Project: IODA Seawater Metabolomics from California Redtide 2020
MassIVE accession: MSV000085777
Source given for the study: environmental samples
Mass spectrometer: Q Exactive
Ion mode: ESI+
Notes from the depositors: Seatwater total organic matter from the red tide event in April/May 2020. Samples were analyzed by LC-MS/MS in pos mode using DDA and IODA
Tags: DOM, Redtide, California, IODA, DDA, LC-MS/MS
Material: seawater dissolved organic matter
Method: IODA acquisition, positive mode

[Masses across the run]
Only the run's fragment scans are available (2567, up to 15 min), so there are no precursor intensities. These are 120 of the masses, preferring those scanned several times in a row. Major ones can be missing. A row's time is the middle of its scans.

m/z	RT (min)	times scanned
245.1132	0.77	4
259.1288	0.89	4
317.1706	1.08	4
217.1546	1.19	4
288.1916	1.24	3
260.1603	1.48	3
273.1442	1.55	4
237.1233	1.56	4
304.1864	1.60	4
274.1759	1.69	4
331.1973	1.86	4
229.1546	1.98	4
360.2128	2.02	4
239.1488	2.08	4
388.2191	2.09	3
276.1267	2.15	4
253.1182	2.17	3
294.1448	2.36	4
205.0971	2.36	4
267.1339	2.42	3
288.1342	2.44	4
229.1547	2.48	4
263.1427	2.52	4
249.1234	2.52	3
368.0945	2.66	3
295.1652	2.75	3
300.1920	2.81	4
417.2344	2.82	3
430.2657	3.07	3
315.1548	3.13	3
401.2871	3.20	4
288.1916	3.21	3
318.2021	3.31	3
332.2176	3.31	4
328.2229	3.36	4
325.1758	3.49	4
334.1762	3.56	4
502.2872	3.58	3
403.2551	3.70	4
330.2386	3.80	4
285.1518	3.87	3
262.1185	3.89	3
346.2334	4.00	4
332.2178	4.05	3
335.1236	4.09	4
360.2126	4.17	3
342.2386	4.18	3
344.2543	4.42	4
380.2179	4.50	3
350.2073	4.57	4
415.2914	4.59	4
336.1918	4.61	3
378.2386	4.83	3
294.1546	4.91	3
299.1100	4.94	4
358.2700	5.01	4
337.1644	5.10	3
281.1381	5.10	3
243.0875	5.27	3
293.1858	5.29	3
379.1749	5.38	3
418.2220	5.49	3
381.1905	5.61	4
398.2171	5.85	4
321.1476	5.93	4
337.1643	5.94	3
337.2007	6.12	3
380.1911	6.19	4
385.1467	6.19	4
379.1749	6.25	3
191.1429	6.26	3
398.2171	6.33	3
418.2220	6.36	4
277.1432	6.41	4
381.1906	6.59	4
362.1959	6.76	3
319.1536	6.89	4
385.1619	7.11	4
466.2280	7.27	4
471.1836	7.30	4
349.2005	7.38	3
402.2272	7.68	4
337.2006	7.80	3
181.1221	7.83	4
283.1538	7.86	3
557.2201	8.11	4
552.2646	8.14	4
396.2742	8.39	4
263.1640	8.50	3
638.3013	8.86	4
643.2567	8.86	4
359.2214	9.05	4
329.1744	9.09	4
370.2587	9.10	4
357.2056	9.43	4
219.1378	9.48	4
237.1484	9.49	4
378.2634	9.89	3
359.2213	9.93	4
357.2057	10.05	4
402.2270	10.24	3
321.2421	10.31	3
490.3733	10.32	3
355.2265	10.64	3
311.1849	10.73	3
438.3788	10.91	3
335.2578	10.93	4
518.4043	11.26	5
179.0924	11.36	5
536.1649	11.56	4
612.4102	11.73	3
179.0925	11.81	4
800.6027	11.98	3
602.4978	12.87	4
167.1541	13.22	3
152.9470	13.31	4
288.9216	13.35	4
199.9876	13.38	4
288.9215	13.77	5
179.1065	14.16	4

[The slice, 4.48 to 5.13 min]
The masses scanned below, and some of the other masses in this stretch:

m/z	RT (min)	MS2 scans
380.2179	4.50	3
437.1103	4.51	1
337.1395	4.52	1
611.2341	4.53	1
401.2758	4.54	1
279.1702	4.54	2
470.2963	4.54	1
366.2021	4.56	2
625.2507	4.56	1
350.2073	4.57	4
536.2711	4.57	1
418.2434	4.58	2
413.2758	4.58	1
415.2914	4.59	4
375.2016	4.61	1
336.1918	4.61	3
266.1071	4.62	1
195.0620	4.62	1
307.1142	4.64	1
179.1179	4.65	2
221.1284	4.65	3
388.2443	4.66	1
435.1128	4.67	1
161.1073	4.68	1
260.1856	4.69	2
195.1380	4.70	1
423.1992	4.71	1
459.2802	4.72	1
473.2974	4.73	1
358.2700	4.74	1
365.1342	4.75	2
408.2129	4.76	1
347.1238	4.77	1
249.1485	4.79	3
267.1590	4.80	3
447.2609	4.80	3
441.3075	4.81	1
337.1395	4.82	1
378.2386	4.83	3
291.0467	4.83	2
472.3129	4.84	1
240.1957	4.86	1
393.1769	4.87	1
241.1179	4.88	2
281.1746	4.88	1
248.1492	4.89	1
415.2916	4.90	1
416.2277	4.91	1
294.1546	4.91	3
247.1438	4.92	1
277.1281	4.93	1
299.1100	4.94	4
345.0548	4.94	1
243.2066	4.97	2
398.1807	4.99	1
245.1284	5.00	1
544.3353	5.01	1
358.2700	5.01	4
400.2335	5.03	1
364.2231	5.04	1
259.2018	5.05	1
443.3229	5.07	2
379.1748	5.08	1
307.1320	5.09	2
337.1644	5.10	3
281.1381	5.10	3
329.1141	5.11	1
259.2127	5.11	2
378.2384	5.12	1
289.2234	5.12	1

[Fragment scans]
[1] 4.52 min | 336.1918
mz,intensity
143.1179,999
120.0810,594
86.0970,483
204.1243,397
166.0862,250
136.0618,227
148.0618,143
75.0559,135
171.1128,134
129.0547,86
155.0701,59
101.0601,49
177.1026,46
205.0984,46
Likely formula C17H25N3O4 ([M+H]+, ion C17H26N3O4+).
Peak formulas, by exact mass: 75.0559 = C2H7N2O+ | 86.0970 = C5H12N+ | 101.0601 = C5H9O2+ | 120.0810 = C8H10N+ | 129.0547 = C6H9O3+ | 143.1179 = C7H15N2O+ | 155.0701 = C8H11O3+ | 166.0862 = C9H12NO2+ | 171.1128 = C8H15N2O2+ | 177.1026 = C10H13N2O+
Structure candidates for C17H25N3O4 [M+H]+, most likely first: 0.22 Gly-Ile-Phe, CCC(C)C(NC(=O)CN)C(=O)NC(Cc1ccccc1)C(=O)O | 0.19 Gly-Leu-Phe, CC(C)CC(NC(=O)CN)C(=O)NC(Cc1ccccc1)C(=O)O | 0.59 something else

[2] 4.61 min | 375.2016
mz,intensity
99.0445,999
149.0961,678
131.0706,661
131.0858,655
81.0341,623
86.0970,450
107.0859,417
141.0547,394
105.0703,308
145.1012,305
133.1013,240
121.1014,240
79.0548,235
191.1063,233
Fragments with one fitting formula: 149.0961 C10H13O+, 141.0547 C7H9O3+, 131.0706 C6H11O3+, 107.0859 C8H11+, 105.0703 C8H9+, 99.0445 C5H7O2+, 86.0970 C5H12N+, 81.0341 C5H5O+, 79.0548 C6H7+. Possible markers: 86.0970 (leucine or isoleucine immonium).

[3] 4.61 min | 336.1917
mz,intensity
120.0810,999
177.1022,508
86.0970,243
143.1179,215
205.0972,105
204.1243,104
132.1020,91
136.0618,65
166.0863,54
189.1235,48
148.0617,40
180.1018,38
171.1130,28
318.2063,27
[M+H]+ of C17H25N3O4; a weak lead is Gly-Leu-Phe, CC(C)CC(NC(=O)CN)C(=O)NC(Cc1ccccc1)C(=O)O or something close to it.
Peak formulas, by exact mass: 86.0970 = C5H12N+ | 120.0810 = C8H10N+ | 132.1020 = C6H14NO2+ | 143.1179 = C7H15N2O+ | 166.0863 = C9H12NO2+ | 177.1022 = C10H13N2O+ | 189.1235 = C8H17N2O3+ | 205.0972 = C11H13N2O2+
Structure candidates for C17H25N3O4 [M+H]+, most likely first: 0.29 Gly-Leu-Phe, CC(C)CC(NC(=O)CN)C(=O)NC(Cc1ccccc1)C(=O)O | 0.05 Gly-Phe-Leu, CC(C)CC(NC(=O)C(Cc1ccccc1)NC(=O)CN)C(=O)O | 0.05 Gly-Phe-Ile, CCC(C)C(NC(=O)C(Cc1ccccc1)NC(=O)CN)C(=O)O | 0.05 Gly-Ile-Phe, CCC(C)C(NC(=O)CN)C(=O)NC(Cc1ccccc1)C(=O)O | 0.56 something else

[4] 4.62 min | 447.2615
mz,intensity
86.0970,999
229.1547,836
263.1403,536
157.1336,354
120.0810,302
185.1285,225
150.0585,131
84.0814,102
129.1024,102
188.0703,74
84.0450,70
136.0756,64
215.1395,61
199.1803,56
Best ion formula, uncertain: C20H39N4O5S+.
Peak formulas, by exact mass: 84.0450 = C4H6NO+ | 84.0814 = C5H10N+ | 86.0970 = C5H12N+ | 120.0810 = C8H10N+ | 129.1024 = C6H13N2O+ | 136.0756 = C8H10NO+ | 150.0585 = C5H12NO2S+ | 157.1336 = C8H17N2O+ | 185.1285 = C9H17N2O2+ | 188.0703 = C11H10NO2+ | 199.1803 = C11H23N2O+ | 215.1395 = C10H19N2O3+ | 229.1547 = C11H21N2O3+

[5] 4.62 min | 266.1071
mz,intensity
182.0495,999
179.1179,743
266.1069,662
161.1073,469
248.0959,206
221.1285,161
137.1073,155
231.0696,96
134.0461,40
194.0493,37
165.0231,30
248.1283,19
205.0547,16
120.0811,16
[M+H]+ of C11H15N5OS, probably CSc1nc(NCC=C(C)CO)c2[nH]cnc2n1.
Peak formulas, by exact mass: 137.1073 = C8H13N2+ | 161.1073 = C10H13N2+ | 179.1179 = C10H15N2O+ (loss of CHN3S) | 182.0495 = C6H8N5S+ from *Nc1nc(SC)nc2nc[nH]c12 | 231.0696 = C11H11N4S+ (loss of H2O + NH3) | 248.0959 = C11H14N5S+ (loss of H2O) | 266.1069 = C11H16N5OS+ (precursor)
Structure candidates for C11H15N5OS [M+H]+, most likely first: 0.74 CSc1nc(NCC=C(C)CO)c2[nH]cnc2n1 | 0.26 something else

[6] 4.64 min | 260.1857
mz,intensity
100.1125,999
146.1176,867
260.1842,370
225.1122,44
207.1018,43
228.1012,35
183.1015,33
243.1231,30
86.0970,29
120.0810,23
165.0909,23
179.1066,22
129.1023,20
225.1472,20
Best ion formula, uncertain: C13H26NO4+.
Peak formulas, by exact mass: 100.1125 = C6H14N+ | 146.1176 = C7H16NO2+ | 260.1842 = C13H26NO4+ (precursor)

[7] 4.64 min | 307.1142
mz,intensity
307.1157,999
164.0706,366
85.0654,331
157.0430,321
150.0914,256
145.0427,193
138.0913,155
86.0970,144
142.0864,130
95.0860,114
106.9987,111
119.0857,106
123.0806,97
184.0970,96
Tentative formulas, best first: C12H23N2O3S2+ 0.57. If right, neutral C12H22N2O3S2, [M+H]+. Assuming C12H23N2O3S2+: assigned product ions: 184.0970 C9H14NO3+, 164.0706 C9H10NO2+, 157.0430 C6H9N2OS+, 150.0914 C9H12NO+, 145.0427 C5H9N2OS+, 142.0864 C7H12NO2+, 138.0913 C8H12NO+, 123.0806 C8H11O+, 119.0857 C9H11+, 106.9987 C3H7S2+, 95.0860 C7H11+, 86.0970 C5H12N+, 85.0654 C5H9O+.

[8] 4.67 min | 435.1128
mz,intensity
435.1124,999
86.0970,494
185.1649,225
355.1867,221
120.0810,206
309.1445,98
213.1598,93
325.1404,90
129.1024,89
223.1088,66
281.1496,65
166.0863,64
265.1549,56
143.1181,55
Fragments with one fitting formula: 143.1181 C7H15N2O+, 129.1024 C6H13N2O+, 120.0810 C8H10N+, 86.0970 C5H12N+. Possible markers: 120.0810 (phenylalanine immonium), 86.0970 (leucine or isoleucine immonium).

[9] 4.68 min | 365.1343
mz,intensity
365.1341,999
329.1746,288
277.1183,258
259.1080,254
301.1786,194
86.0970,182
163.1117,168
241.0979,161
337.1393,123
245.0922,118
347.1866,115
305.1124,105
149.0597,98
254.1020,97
Best ion formula, uncertain: C17H21N2O7+. This scan alone may not settle the call.
Peak formulas, by exact mass: 86.0970 = C5H12N+ | 149.0597 = C9H9O2+ | 163.1117 = C11H15O+ | 241.0979 = C14H13N2O2+ | 245.0922 = C13H13N2O3+ | 254.1020 = C12H16NO5+ | 259.1080 = C14H15N2O3+ | 277.1183 = C14H17N2O4+ (loss of C3H4O3) | 305.1124 = C15H17N2O5+ (loss of C2H4O2) | 337.1393 = C16H21N2O6+ (loss of CO) | 365.1341 = C17H21N2O7+ (precursor)

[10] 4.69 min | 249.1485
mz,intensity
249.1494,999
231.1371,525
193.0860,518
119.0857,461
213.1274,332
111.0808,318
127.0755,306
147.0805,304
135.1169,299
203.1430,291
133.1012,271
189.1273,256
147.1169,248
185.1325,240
Likely formula C15H20O3 ([M+H]+, ion C15H21O3+).
Peak formulas, by exact mass: 111.0808 = C7H11O+ | 119.0857 = C9H11+ | 127.0755 = C7H11O2+ | 135.1169 = C10H15+ | 147.0805 = C10H11O+ | 147.1169 = C11H15+ | 185.1325 = C14H17+ (loss of CH2O2 + H2O) | 189.1273 = C13H17O+ (loss of C2H4O2) | 193.0860 = C11H13O3+ (loss of C4H8) | 203.1430 = C14H19O+ (loss of CH2O2) | 213.1274 = C15H17O+ (loss of 2 H2O) | 249.1494 = C15H21O3+ (precursor)

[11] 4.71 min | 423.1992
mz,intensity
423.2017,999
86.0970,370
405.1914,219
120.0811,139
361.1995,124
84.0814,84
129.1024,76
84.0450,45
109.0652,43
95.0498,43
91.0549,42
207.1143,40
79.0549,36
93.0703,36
Fragments with one fitting formula: 129.1024 C6H13N2O+, 120.0811 C8H10N+, 109.0652 C7H9O+, 93.0703 C7H9+, 86.0970 C5H12N+. Possible markers: 120.0811 (phenylalanine immonium), 86.0970 (leucine or isoleucine immonium).

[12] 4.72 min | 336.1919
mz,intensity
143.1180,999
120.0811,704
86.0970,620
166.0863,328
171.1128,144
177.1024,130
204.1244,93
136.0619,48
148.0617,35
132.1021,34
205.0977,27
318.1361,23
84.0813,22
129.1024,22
Likely formula C17H25N3O4 ([M+H]+, ion C17H26N3O4+).
Peak formulas, by exact mass: 86.0970 = C5H12N+ | 120.0811 = C8H10N+ | 143.1180 = C7H15N2O+ | 166.0863 = C9H12NO2+ | 171.1128 = C8H15N2O2+ | 177.1024 = C10H13N2O+
Structure candidates for C17H25N3O4 [M+H]+, most likely first: 0.22 Gly-Ile-Phe, CCC(C)C(NC(=O)CN)C(=O)NC(Cc1ccccc1)C(=O)O | 0.19 Gly-Leu-Phe, CC(C)CC(NC(=O)CN)C(=O)NC(Cc1ccccc1)C(=O)O | 0.59 something else

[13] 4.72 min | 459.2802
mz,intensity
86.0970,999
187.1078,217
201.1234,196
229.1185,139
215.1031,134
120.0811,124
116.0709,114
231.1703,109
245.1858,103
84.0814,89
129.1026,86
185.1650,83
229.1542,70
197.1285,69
[M+H]+ of C21H38N4O7; a weak lead is CCC(C)C(N)C(=O)NC(CC(C)C)C(=O)NC(CC(=O)O)C(=O)NC(C(=O)O)C(C)C or something close to it. Likely class: Polypeptides.
Peak formulas, by exact mass: 84.0814 = C5H10N+ | 86.0970 = C5H12N+ | 116.0709 = C5H10NO2+ | 120.0811 = C8H10N+ | 129.1026 = C6H13N2O+ | 185.1650 = C10H21N2O+ | 187.1078 = C8H15N2O3+ | 197.1285 = C10H17N2O2+ | 201.1234 = C9H17N2O3+ | 215.1031 = C9H15N2O4+ | 229.1185 = C10H17N2O4+ | 229.1542 = C11H21N2O3+ | 231.1703 = C11H23N2O3+ | 245.1858 = C12H25N2O3+

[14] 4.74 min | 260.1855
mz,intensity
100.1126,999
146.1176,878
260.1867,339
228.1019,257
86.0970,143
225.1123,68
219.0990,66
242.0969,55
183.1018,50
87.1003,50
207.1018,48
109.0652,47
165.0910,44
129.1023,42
Best ion formula, uncertain: C13H26NO4+.
Peak formulas, by exact mass: 86.0970 = C5H12N+ | 100.1126 = C6H14N+ | 109.0652 = C7H9O+ | 146.1176 = C7H16NO2+ | 165.0910 = C10H13O2+ | 183.1018 = C10H15O3+ | 260.1867 = C13H26NO4+ (precursor)

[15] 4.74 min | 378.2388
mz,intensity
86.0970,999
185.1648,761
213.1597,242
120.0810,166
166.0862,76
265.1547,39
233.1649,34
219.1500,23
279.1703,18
[M+H]+ of C20H31N3O4; a weak lead is Ile-Val-Phe, CCC(C)C(N)C(=O)NC(C(=O)NC(Cc1ccccc1)C(=O)O)C(C)C or something close to it.
Peak formulas, by exact mass: 86.0970 = C5H12N+ | 120.0810 = C8H10N+ | 166.0862 = C9H12NO2+ | 185.1648 = C10H21N2O+ | 213.1597 = C11H21N2O2+
Structure candidates for C20H31N3O4 [M+H]+, most likely first: 0.13 Ile-Val-Phe, CCC(C)C(N)C(=O)NC(C(=O)NC(Cc1ccccc1)C(=O)O)C(C)C | 0.10 Leu-Val-Phe, CC(C)CC(N)C(=O)NC(C(=O)NC(Cc1ccccc1)C(=O)O)C(C)C | 0.07 Val-Leu-Phe, CC(C)CC(NC(=O)C(N)C(C)C)C(=O)NC(Cc1ccccc1)C(=O)O | 0.06 Val-Ile-Phe, CCC(C)C(NC(=O)C(N)C(C)C)C(=O)NC(Cc1ccccc1)C(=O)O | 0.64 something else

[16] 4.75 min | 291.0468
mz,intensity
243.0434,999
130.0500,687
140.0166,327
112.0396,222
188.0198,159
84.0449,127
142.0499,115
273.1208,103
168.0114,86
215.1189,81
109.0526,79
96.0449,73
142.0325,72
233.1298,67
Likely formula C10H14N2O4S2 ([M+H]+, ion C10H15N2O4S2+).
Peak formulas, by exact mass: 84.0449 = C4H6NO+ | 96.0449 = C5H6NO+ | 112.0396 = C5H6NO2+ | 130.0500 = C5H8NO3+ | 140.0166 = C6H6NOS+ | 142.0325 = C6H8NOS+ | 142.0499 = C6H8NO3+ | 168.0114 = C7H6NO2S+ | 188.0198 = C7H10NOS2+ | 243.0434 = C9H11N2O4S+ (loss of CH4S)

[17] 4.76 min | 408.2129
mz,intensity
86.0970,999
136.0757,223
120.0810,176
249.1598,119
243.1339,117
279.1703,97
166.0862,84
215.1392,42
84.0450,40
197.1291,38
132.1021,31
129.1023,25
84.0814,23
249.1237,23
Likely formula C20H29N3O6 ([M+H]+, ion C20H30N3O6+). Likely class: Polypeptides.
Peak formulas, by exact mass: 86.0970 = C5H12N+ | 120.0810 = C8H10N+ | 136.0757 = C8H10NO+ | 166.0862 = C9H12NO2+ | 215.1392 = C10H19N2O3+ | 243.1339 = C11H19N2O4+ | 249.1598 = C14H21N2O2+ | 279.1703 = C15H23N2O3+
Structure candidates for C20H29N3O6 [M+H]+, most likely first: 0.08 Glu-Leu-Phe, CC(C)CC(NC(=O)C(N)CCC(=O)O)C(=O)NC(Cc1ccccc1)C(=O)O | 0.03 Glu-Ile-Phe, CCC(C)C(NC(=O)C(N)CCC(=O)O)C(=O)NC(Cc1ccccc1)C(=O)O | 0.89 something else

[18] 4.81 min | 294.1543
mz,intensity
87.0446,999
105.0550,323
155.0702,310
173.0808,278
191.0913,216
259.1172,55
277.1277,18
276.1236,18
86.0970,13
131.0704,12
Tentatively 3R-[3R-(3R-Hydroxybutyryloxy)-butyryloxy)buteric acid, CC(O)CC(=O)OC(C)CC(=O)OC(C)CC(=O)O (C12H20O7, [M+NH4]+).
Peak formulas, by exact mass: 87.0446 = C4H7O2+ | 105.0550 = C4H9O3+ | 155.0702 = C8H11O3+ | 173.0808 = C8H13O4+ | 191.0913 = C8H15O5+ | 259.1172 = C12H19O6+ (loss of H2O + NH3)
Structure candidates for C12H20O7 [M+NH4]+, most likely first: 0.70 3R-[3R-(3R-Hydroxybutyryloxy)-butyryloxy)buteric acid, CC(O)CC(=O)OC(C)CC(=O)OC(C)CC(=O)O | 0.30 something else

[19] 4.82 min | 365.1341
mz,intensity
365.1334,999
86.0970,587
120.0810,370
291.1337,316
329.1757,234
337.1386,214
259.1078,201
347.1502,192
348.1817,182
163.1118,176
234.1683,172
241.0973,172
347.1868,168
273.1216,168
Best ion formula, uncertain: C17H21N2O7+. This scan alone may not settle the call.
Peak formulas, by exact mass: 86.0970 = C5H12N+ | 120.0810 = C8H10N+ | 163.1118 = C11H15O+ | 241.0973 = C14H13N2O2+ | 259.1078 = C14H15N2O3+ | 291.1337 = C15H19N2O4+ (loss of C2H2O3) | 337.1386 = C16H21N2O6+ (loss of CO) | 365.1334 = C17H21N2O7+ (precursor)

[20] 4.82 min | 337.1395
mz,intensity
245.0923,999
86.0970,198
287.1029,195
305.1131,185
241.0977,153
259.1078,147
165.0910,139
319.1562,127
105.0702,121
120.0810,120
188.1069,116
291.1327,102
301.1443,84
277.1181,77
Precursor loses CH4O to 305.1131. Tentative formulas, best first: C16H21N2O6+ 0.88. If right, neutral C16H20N2O6, [M+H]+. Assuming C16H21N2O6+: peaks explained: 305.1131 C15H17N2O5+, 287.1029 C15H15N2O4+, 277.1181 C14H17N2O4+, 259.1078 C14H15N2O3+, 245.0923 C13H13N2O3+, 241.0977 C14H13N2O2+, 188.1069 C12H14NO+, 165.0910 C10H13O2+, 120.0810 C8H10N+, 105.0702 C8H9+, 86.0970 C5H12N+.

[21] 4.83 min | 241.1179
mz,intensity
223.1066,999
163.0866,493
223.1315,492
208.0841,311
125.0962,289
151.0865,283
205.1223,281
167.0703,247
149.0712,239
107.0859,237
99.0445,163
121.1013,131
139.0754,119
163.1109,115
Likely formula C11H16N2O4 ([M+H]+, ion C11H17N2O4+).
Peak formulas, by exact mass: 99.0445 = C5H7O2+ | 107.0859 = C8H11+ | 125.0962 = C8H13O+ | 139.0754 = C8H11O2+ | 149.0712 = C8H9N2O+ (loss of C3H8O3) | 151.0865 = C8H11N2O+ (loss of C3H6O3) | 163.0866 = C9H11N2O+ (loss of C2H6O3) | 167.0703 = C9H11O3+ (loss of C2H6N2O) | 208.0841 = C10H12N2O3+•

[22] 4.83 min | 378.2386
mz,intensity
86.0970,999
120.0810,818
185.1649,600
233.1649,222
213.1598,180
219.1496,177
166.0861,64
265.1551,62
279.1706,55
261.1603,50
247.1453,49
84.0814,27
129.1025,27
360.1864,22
[M+H]+ of C20H31N3O4; a weak lead is Ile-Val-Phe, CCC(C)C(N)C(=O)NC(C(=O)NC(Cc1ccccc1)C(=O)O)C(C)C or something close to it. Likely class: Polypeptides.
Peak formulas, by exact mass: 86.0970 = C5H12N+ | 120.0810 = C8H10N+ | 166.0861 = C9H12NO2+ | 185.1649 = C10H21N2O+ | 213.1598 = C11H21N2O2+ | 219.1496 = C13H19N2O+ | 233.1649 = C14H21N2O+ | 261.1603 = C15H21N2O2+ | 265.1551 = C14H21N2O3+ | 279.1706 = C15H23N2O3+ (loss of C5H9NO)
Structure candidates for C20H31N3O4 [M+H]+, most likely first: 0.13 Ile-Val-Phe, CCC(C)C(N)C(=O)NC(C(=O)NC(Cc1ccccc1)C(=O)O)C(C)C | 0.10 Leu-Val-Phe, CC(C)CC(N)C(=O)NC(C(=O)NC(Cc1ccccc1)C(=O)O)C(C)C | 0.07 Val-Leu-Phe, CC(C)CC(NC(=O)C(N)C(C)C)C(=O)NC(Cc1ccccc1)C(=O)O | 0.06 Val-Ile-Phe, CCC(C)C(NC(=O)C(N)C(C)C)C(=O)NC(Cc1ccccc1)C(=O)O | 0.64 something else

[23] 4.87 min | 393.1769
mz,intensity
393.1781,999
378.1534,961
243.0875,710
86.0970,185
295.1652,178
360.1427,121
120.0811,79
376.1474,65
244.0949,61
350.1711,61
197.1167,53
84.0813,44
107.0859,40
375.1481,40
[M+H]+ of C18H24N4O6, probably Cc1cc2c(cc1C)N(CC(O)C(O)C(O)CO)c1[nH]c(=O)[nH]c(=O)c1N2C.
Peak formulas, by exact mass: 84.0813 = C5H10N+ | 86.0970 = C5H12N+ | 107.0859 = C8H11+ | 120.0811 = C8H10N+ | 197.1167 = C11H17O3+ | 295.1652 = C15H23N2O4+ (loss of C3H2N2O2) | 350.1711 = C17H24N3O5+ (loss of HNCO) | 360.1427 = C17H20N4O5+• | 378.1534 = C17H22N4O6+• | 393.1781 = C18H25N4O6+ (precursor)
Structure candidates for C18H24N4O6 [M+H]+, most likely first: 0.70 Cc1cc2c(cc1C)N(CC(O)C(O)C(O)CO)c1[nH]c(=O)[nH]c(=O)c1N2C | 0.30 something else

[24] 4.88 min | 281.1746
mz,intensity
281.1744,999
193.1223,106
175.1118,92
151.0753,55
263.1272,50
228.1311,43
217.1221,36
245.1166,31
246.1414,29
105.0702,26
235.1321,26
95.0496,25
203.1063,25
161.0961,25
Precursor loses C2H6O to 235.1321. Tentative formulas, best first: C16H25O4+ 0.87. If right, neutral C16H24O4, [M+H]+. Assuming C16H25O4+: fragments: 235.1321 C14H19O3+, 217.1221 C14H17O2+, 203.1063 C13H15O2+, 193.1223 C12H17O2+, 175.1118 C12H15O+, 161.0961 C11H13O+, 151.0753 C9H11O2+, 105.0702 C8H9+, 95.0496 C6H7O+. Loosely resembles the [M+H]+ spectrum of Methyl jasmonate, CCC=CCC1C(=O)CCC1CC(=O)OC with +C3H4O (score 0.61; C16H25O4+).

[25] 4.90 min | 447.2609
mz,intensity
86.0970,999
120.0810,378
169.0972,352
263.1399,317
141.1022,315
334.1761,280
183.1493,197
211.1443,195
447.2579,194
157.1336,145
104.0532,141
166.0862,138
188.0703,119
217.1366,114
Best ion formula, uncertain: C23H35N4O5+. This scan alone may not settle the call.
Peak formulas, by exact mass: 86.0970 = C5H12N+ | 120.0810 = C8H10N+ | 141.1022 = C7H13N2O+ | 157.1336 = C8H17N2O+ | 166.0862 = C9H12NO2+ | 169.0972 = C8H13N2O2+ | 183.1493 = C10H19N2O+ | 188.0703 = C11H10NO2+ | 211.1443 = C11H19N2O2+ | 263.1399 = C14H19N2O3+ | 334.1761 = C17H24N3O4+ | 447.2579 = C23H35N4O5+ (precursor)

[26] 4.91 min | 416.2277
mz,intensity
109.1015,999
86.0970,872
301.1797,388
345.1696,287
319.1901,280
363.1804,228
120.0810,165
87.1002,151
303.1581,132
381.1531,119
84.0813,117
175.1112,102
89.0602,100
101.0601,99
Best ion formula, uncertain: C20H34NO8+.
Peak formulas, by exact mass: 89.0602 = C4H9O2+ | 101.0601 = C5H9O2+ | 109.1015 = C8H13+ | 175.1112 = C12H15O+ | 301.1797 = C19H25O3+ | 319.1901 = C19H27O4+ | 345.1696 = C20H25O5+ | 363.1804 = C20H27O6+ (loss of 2 H2O + NH3)

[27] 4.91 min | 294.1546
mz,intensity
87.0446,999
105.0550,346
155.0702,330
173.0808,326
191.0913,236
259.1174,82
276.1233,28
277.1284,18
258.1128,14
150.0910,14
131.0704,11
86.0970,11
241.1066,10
Tentatively 3R-[3R-(3R-Hydroxybutyryloxy)-butyryloxy)buteric acid, CC(O)CC(=O)OC(C)CC(=O)OC(C)CC(=O)O (C12H20O7, [M+NH4]+).
Peak formulas, by exact mass: 87.0446 = C4H7O2+ | 105.0550 = C4H9O3+ | 155.0702 = C8H11O3+ | 173.0808 = C8H13O4+ | 191.0913 = C8H15O5+ | 259.1174 = C12H19O6+ (loss of H2O + NH3)
Structure candidates for C12H20O7 [M+NH4]+, most likely first: 0.70 3R-[3R-(3R-Hydroxybutyryloxy)-butyryloxy)buteric acid, CC(O)CC(=O)OC(C)CC(=O)OC(C)CC(=O)O | 0.30 something else

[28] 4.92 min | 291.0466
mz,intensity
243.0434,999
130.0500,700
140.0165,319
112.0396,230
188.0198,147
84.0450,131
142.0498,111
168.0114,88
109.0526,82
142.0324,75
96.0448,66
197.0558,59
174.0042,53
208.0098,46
Likely formula C10H14N2O4S2 ([M+H]+, ion C10H15N2O4S2+).
Peak formulas, by exact mass: 84.0450 = C4H6NO+ | 96.0448 = C5H6NO+ | 112.0396 = C5H6NO2+ | 130.0500 = C5H8NO3+ | 140.0165 = C6H6NOS+ | 142.0324 = C6H8NOS+ | 142.0498 = C6H8NO3+ | 168.0114 = C7H6NO2S+ | 174.0042 = C6H8NOS2+ | 188.0198 = C7H10NOS2+ | 197.0558 = C8H9N2O4+ (loss of C2H6S2) | 208.0098 = C6H10NO3S2+ (loss of C4H5NO) | 243.0434 = C9H11N2O4S+ (loss of CH4S)

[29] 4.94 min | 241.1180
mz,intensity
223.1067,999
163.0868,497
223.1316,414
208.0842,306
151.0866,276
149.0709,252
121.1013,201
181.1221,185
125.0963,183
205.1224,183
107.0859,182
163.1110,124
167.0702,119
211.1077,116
Likely formula C11H16N2O4 ([M+H]+, ion C11H17N2O4+).
Peak formulas, by exact mass: 107.0859 = C8H11+ | 125.0963 = C8H13O+ | 149.0709 = C8H9N2O+ (loss of C3H8O3) | 151.0866 = C8H11N2O+ (loss of C3H6O3) | 163.0868 = C9H11N2O+ (loss of C2H6O3) | 167.0702 = C9H11O3+ (loss of C2H6N2O) | 208.0842 = C10H12N2O3+• | 211.1077 = C10H15N2O3+ (loss of CH2O)

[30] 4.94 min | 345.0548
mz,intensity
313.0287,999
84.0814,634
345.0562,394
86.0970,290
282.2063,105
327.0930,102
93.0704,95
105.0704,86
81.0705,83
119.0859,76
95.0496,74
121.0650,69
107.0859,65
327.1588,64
Precursor loses CH4O to 313.0287. Fragments with one fitting formula: 121.0650 C8H9O+, 119.0859 C9H11+, 107.0859 C8H11+, 105.0704 C8H9+, 95.0496 C6H7O+, 93.0704 C7H9+, 86.0970 C5H12N+, 84.0814 C5H10N+. Possible markers: 86.0970 (leucine or isoleucine immonium), 84.0814 (lysine or pipecolate immonium). Tentative formulas, best first: C17H15ClN2O2P+ 0.14; C18H15Cl2N2O+ 0.13.

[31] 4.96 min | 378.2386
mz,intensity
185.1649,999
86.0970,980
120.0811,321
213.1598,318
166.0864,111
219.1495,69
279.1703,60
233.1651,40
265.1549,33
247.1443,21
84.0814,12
[M+H]+ of C20H31N3O4; a weak lead is Ile-Val-Phe, CCC(C)C(N)C(=O)NC(C(=O)NC(Cc1ccccc1)C(=O)O)C(C)C or something close to it.
Peak formulas, by exact mass: 86.0970 = C5H12N+ | 120.0811 = C8H10N+ | 166.0864 = C9H12NO2+ | 185.1649 = C10H21N2O+ | 213.1598 = C11H21N2O2+ | 219.1495 = C13H19N2O+ | 233.1651 = C14H21N2O+ | 279.1703 = C15H23N2O3+ (loss of C5H9NO)
Structure candidates for C20H31N3O4 [M+H]+, most likely first: 0.13 Ile-Val-Phe, CCC(C)C(N)C(=O)NC(C(=O)NC(Cc1ccccc1)C(=O)O)C(C)C | 0.10 Leu-Val-Phe, CC(C)CC(N)C(=O)NC(C(=O)NC(Cc1ccccc1)C(=O)O)C(C)C | 0.07 Val-Leu-Phe, CC(C)CC(NC(=O)C(N)C(C)C)C(=O)NC(Cc1ccccc1)C(=O)O | 0.06 Val-Ile-Phe, CCC(C)C(NC(=O)C(N)C(C)C)C(=O)NC(Cc1ccccc1)C(=O)O | 0.64 something else

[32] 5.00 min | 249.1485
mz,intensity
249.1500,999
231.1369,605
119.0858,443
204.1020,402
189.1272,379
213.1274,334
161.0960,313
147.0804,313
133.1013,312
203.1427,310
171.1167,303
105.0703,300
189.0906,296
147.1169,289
Composition C15H21O3+; not identified further.
Peak formulas, by exact mass: 105.0703 = C8H9+ | 119.0858 = C9H11+ | 147.0804 = C10H11O+ | 147.1169 = C11H15+ | 161.0960 = C11H13O+ (loss of C4H8O2) | 171.1167 = C13H15+ (loss of C2H6O3) | 189.0906 = C12H13O2+ (loss of C3H8O) | 189.1272 = C13H17O+ (loss of C2H4O2) | 203.1427 = C14H19O+ (loss of CH2O2) | 213.1274 = C15H17O+ (loss of 2 H2O) | 249.1500 = C15H21O3+ (precursor)

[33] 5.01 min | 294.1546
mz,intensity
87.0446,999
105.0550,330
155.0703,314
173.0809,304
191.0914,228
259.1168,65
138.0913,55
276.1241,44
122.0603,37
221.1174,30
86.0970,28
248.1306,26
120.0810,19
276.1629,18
Tentatively 3R-[3R-(3R-Hydroxybutyryloxy)-butyryloxy)buteric acid, CC(O)CC(=O)OC(C)CC(=O)OC(C)CC(=O)O (C12H20O7, [M+NH4]+).
Peak formulas, by exact mass: 87.0446 = C4H7O2+ | 105.0550 = C4H9O3+ | 155.0703 = C8H11O3+ | 173.0809 = C8H13O4+ | 191.0914 = C8H15O5+ | 259.1168 = C12H19O6+ (loss of H2O + NH3)
Structure candidates for C12H20O7 [M+NH4]+, most likely first: 0.69 3R-[3R-(3R-Hydroxybutyryloxy)-butyryloxy)buteric acid, CC(O)CC(=O)OC(C)CC(=O)OC(C)CC(=O)O | 0.31 something else

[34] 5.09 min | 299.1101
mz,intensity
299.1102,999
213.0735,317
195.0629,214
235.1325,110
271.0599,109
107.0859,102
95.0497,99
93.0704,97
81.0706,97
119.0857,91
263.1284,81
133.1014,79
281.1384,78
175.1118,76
This mass peaks at the same time as that of scan 18, and the two masses fit one molecule, C12H20O7, as [M+NH4]+ there and [M+Na]+ here. Going by this scan only: Fragments with one fitting formula: 119.0857 C9H11+, 107.0859 C8H11+, 95.0497 C6H7O+, 93.0704 C7H9+.

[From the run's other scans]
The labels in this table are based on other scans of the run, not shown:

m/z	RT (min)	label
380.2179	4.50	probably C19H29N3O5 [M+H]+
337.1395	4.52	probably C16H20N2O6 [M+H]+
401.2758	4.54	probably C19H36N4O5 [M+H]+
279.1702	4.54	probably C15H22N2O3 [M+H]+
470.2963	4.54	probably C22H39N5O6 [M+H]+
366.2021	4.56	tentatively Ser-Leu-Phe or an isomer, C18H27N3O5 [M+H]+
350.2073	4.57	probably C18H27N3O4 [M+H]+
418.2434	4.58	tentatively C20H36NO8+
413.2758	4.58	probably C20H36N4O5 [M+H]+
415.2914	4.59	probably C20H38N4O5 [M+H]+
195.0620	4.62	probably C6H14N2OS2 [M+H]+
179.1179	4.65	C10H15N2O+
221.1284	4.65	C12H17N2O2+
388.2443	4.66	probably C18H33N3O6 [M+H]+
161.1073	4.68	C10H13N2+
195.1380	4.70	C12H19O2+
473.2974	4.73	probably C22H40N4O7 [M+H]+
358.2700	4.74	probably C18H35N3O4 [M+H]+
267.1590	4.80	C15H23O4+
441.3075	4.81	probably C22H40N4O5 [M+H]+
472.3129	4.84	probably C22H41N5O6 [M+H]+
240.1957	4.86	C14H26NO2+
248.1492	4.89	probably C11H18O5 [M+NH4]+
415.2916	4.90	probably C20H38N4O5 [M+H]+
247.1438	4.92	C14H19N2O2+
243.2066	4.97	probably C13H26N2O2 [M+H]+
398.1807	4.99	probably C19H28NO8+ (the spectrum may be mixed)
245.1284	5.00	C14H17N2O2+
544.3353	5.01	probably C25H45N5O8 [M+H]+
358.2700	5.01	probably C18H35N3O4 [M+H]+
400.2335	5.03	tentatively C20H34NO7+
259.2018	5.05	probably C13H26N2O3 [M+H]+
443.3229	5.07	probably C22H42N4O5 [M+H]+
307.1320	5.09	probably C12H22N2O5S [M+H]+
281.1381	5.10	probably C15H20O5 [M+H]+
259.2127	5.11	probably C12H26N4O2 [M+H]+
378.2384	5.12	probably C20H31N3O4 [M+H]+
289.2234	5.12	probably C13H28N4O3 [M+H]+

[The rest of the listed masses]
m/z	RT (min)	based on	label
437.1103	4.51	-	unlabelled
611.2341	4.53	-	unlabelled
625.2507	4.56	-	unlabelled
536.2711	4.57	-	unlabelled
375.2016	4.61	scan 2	unlabelled
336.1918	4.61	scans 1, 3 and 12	tentatively Gly-Leu-Phe or an isomer, C17H25N3O4 [M+H]+
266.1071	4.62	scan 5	likely CSc1nc(NCC=C(C)CO)c2[nH]cnc2n1, C11H15N5OS [M+H]+
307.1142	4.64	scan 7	unlabelled
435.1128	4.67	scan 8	unlabelled
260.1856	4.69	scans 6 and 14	tentatively C13H26NO4+
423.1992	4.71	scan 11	unlabelled
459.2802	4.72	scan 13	tentatively CCC(C)C(N)C(=O)NC(CC(C)C)C(=O)NC(CC(=O)O)C(=O)NC(C(=O)O)C(C)C or an isomer, C21H38N4O7 [M+H]+
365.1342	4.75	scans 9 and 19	tentatively C17H21N2O7+
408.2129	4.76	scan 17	probably C20H29N3O6 [M+H]+
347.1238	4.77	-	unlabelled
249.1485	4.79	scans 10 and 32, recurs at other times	probably C15H20O3 [M+H]+ (perhaps background, or a peak's tail)
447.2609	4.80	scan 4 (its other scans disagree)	tentatively C20H39N4O5S+
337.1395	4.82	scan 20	unlabelled
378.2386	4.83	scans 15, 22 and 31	tentatively Ile-Val-Phe or an isomer, C20H31N3O4 [M+H]+
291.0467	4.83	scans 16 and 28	probably C10H14N2O4S2 [M+H]+
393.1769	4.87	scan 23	likely Cc1cc2c(cc1C)N(CC(O)C(O)C(O)CO)c1[nH]c(=O)[nH]c(=O)c1N2C, C18H24N4O6 [M+H]+
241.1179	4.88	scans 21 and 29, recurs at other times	probably C11H16N2O4 [M+H]+ (perhaps background, or a peak's tail)
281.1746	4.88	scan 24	unlabelled
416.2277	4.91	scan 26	tentatively C20H34NO8+
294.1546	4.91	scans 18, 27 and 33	tentatively 3R-[3R-(3R-Hydroxybutyryloxy)-butyryloxy)buteric acid, C12H20O7 [M+NH4]+
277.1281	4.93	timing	probably [M+H]+ of the molecule that gives 294.1546 (C12H20O7)
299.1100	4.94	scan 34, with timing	probably [M+Na]+ of the molecule that gives 294.1546 (C12H20O7)
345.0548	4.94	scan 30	unlabelled
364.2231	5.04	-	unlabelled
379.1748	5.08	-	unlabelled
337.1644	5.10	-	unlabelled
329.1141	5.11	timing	probably [M+Na]+ of the molecule that gives 307.1320 (C12H22N2O5S)

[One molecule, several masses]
- At 4.91 min, 3 masses probably come from one molecule, tentatively 3R-[3R-(3R-Hydroxybutyryloxy)-butyryloxy)buteric acid (C12H20O7): 294.1546 [M+NH4]+, 277.1281 [M+H]+ and 299.1100 [M+Na]+.
- At 5.09 min, 2 masses probably come from one molecule, C12H22N2O5S: 307.1320 [M+H]+ and 329.1141 [M+Na]+.